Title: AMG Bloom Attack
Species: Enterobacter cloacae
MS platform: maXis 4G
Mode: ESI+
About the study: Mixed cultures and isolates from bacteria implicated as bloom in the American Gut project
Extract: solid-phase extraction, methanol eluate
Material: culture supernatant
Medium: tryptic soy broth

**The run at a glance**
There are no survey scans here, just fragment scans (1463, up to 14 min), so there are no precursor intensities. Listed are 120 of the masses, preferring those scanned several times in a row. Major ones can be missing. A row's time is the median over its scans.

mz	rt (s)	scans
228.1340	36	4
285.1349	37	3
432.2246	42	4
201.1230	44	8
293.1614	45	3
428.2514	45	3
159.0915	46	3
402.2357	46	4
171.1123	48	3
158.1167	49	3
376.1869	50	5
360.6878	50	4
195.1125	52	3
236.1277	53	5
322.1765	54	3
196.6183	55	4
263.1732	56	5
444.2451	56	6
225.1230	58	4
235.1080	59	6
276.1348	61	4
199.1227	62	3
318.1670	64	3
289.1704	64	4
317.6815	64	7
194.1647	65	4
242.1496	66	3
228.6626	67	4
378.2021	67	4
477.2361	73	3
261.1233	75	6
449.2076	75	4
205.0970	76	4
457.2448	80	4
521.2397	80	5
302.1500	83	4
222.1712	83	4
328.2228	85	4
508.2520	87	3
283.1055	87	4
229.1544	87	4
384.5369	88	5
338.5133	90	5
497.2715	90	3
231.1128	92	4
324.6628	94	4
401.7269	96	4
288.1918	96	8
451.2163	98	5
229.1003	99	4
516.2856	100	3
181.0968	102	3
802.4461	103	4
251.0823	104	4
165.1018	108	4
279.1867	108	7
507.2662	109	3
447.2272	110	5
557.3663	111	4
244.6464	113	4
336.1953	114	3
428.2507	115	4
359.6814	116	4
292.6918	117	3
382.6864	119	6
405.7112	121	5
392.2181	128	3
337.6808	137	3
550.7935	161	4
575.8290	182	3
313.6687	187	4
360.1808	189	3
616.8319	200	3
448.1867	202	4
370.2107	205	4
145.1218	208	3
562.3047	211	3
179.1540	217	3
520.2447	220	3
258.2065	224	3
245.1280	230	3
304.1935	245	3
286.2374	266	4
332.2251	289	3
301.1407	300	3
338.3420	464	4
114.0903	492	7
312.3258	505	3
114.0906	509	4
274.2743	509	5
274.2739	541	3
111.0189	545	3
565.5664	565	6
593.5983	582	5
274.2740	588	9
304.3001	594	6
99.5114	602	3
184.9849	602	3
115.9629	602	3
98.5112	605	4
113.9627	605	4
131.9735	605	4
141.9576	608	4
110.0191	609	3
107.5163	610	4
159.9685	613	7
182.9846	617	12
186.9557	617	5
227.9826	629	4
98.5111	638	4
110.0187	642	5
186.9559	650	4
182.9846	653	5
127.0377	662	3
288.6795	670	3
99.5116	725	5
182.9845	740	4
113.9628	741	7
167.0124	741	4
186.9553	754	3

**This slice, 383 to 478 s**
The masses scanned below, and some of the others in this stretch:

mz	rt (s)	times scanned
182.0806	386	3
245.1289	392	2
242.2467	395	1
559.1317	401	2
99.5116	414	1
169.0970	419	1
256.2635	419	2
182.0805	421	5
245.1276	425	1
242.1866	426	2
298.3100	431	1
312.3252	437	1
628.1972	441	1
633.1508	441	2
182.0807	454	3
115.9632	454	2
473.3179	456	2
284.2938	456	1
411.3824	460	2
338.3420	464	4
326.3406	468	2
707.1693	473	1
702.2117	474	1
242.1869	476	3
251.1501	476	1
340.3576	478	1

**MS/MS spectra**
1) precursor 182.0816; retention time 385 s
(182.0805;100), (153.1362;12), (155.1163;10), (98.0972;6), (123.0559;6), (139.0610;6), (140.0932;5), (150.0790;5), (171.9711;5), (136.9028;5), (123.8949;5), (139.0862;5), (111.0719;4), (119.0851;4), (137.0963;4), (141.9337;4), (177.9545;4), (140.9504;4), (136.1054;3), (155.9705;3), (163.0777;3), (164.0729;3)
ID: Best ion formula, uncertain: C9H12NO3+. A better scan would help confirm this.

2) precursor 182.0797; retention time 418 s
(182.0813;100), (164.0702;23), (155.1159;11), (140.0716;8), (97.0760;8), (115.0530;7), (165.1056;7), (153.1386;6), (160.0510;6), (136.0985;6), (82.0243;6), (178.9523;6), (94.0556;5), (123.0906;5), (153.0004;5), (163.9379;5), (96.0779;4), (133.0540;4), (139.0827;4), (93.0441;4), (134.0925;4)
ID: Mass differences fit C3H2O3 to 96.0779. Fragments with one fitting formula: 115.0530 C9H7+. No confident formula. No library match.

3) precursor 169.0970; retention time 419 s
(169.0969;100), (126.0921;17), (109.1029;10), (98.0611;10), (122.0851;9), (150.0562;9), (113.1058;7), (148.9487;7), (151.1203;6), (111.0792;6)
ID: Best ion formula, uncertain: C8H13N2O2+.

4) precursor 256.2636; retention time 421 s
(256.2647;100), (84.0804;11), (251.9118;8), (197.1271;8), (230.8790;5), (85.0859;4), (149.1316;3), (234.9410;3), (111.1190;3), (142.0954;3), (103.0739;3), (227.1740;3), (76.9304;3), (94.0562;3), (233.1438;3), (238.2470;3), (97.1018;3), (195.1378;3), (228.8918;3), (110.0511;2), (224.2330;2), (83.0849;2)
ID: Fragments with one fitting formula: 84.0804 C5H10N+, 83.0849 C6H11+. Often a marker: 84.0804 (lysine or pipecolate immonium); isomers are possible. No confident formula. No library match.

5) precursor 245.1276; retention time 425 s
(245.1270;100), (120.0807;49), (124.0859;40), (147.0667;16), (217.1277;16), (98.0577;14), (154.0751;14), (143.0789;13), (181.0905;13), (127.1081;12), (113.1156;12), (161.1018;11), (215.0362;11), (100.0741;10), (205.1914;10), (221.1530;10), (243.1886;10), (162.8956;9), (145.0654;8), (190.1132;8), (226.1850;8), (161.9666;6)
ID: Best ion formula, uncertain: C14H17N2O2+. A better scan would help confirm this.

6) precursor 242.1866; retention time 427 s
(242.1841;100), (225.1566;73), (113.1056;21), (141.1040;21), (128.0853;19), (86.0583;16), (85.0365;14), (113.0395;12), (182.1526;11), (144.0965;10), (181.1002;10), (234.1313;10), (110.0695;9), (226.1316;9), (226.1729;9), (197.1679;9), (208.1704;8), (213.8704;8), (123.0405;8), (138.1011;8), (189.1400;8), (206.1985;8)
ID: Best ion formula, uncertain: C12H24N3O2+. A better scan would help confirm this.

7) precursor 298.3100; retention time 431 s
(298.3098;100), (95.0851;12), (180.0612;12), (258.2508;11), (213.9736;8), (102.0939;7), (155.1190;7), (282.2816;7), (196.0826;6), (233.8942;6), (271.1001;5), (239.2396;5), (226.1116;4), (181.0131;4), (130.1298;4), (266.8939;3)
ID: Best ion formula, uncertain: C19H40NO+.

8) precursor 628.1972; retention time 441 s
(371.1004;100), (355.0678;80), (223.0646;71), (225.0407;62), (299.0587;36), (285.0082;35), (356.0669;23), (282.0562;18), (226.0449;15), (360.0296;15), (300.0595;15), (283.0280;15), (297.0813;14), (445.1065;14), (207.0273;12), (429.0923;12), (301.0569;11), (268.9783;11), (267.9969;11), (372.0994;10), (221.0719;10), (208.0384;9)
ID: Likely siloxane background ion. A better scan would help confirm this.

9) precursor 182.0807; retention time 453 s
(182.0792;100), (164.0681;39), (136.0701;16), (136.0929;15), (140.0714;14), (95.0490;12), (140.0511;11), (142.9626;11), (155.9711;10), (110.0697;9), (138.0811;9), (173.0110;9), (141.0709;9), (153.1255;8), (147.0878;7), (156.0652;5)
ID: Best ion formula, uncertain: C9H12NO3+. A better scan would help confirm this.

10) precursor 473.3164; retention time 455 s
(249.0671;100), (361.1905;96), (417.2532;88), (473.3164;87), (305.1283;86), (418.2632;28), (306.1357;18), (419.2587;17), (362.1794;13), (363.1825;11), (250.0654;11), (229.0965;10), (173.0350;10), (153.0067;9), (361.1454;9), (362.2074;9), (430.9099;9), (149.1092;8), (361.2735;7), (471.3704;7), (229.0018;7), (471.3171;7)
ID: Likely formula C29H45O3P ([M+H]+, ion C29H46O3P+).
Ranked candidates for C29H45O3P [M+H]+: CC(C)(C)c1ccc(OP(C)(=O)Oc2ccc(C(C)(C)C)cc2C(C)(C)C)c(C(C)(C)C)c1, p=0.25; bis(2,4-ditert-butylphenyl) methyl phosphite, COP(Oc1ccc(C(C)(C)C)cc1C(C)(C)C)Oc1ccc(C(C)(C)C)cc1C(C)(C)C, p=0.14; Cc1cc(C(C)(C)C)c(OP(O)Oc2ccc(C(C)(C)C)cc2C(C)(C)C)c(C(C)(C)C)c1, p=0.11; not listed, p=0.50
Peaks: m/z 473.3164 C29H46O3P+ precursor; m/z 417.2532 C25H38O3P+ (C4H8 lost); m/z 361.1905 C21H30O3P+; m/z 306.1357 C17H23O3P+•; m/z 305.1283 C17H22O3P+; m/z 249.0671 C13H14O3P+; m/z 173.0350 C7H10O3P+

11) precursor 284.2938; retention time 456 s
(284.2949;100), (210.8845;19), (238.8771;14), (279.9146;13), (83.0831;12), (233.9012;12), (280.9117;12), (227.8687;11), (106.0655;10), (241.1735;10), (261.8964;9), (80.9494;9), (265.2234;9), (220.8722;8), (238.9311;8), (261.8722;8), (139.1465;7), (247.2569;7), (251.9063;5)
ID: Best ion formula, uncertain: C18H38NO+. A better scan would help confirm this.

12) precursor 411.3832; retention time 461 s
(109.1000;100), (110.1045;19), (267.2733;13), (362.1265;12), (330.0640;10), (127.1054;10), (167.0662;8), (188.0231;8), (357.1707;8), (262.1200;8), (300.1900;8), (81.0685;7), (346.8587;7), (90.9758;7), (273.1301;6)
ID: Likely formula C26H50O3 ([M+H]+, ion C26H51O3+).
Ranked candidates for C26H50O3 [M+H]+: 4-(oxolan-2-yl)butan-2-yl octadecanoate, CCCCCCCCCCCCCCCCCC(=O)OC(C)CCC1CCCO1, p=0.34; octyl (Z,12R)-12-hydroxyoctadec-9-enoate, CCCCCCCCOC(=O)CCCCCCCC=CCC(O)CCCCCC, p=0.12; not listed, p=0.54
Peaks: m/z 109.1000 C8H13+; m/z 81.0685 C6H9+

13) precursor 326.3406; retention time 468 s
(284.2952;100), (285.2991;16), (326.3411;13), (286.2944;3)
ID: Best ion formula, uncertain: C21H44NO+. A better scan would help confirm this.

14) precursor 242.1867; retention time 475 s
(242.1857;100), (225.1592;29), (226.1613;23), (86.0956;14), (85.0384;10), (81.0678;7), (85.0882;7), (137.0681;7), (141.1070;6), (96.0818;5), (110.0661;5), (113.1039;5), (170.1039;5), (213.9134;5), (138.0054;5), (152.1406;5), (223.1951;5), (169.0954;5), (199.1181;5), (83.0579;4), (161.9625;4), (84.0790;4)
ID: Best ion formula, uncertain: C12H24N3O2+. A better scan would help confirm this.

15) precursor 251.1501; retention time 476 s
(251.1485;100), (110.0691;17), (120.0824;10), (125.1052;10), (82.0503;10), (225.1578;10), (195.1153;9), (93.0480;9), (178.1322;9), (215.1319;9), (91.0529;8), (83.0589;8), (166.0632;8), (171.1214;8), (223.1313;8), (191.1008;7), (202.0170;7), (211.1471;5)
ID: Best ion formula, uncertain: C12H19N4O2+. A better scan would help confirm this.

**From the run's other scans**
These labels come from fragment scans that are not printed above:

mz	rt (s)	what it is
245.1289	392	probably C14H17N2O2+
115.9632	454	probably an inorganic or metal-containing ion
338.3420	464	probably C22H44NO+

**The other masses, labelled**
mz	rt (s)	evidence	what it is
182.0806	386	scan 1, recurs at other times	tentatively C9H12NO3+ (perhaps background, or a peak's tail)
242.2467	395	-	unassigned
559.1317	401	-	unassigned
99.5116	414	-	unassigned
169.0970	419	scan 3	tentatively C8H13N2O2+
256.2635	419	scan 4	unassigned
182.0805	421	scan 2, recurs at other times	unassigned (perhaps background, or a peak's tail)
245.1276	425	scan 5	tentatively C14H17N2O2+
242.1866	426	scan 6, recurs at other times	tentatively C12H24N3O2+ (perhaps background, or a peak's tail)
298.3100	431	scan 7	tentatively C19H40NO+
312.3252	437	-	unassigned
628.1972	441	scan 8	probably a siloxane background ion
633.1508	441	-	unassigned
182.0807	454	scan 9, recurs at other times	tentatively C9H12NO3+ (perhaps background, or a peak's tail)
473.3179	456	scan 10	probably C29H45O3P [M+H]+
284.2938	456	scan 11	tentatively C18H38NO+
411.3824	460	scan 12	probably C26H50O3 [M+H]+
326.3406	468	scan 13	tentatively C21H44NO+
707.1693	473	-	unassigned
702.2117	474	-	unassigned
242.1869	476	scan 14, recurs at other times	tentatively C12H24N3O2+ (perhaps background, or a peak's tail)
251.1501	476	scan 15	tentatively C12H19N4O2+
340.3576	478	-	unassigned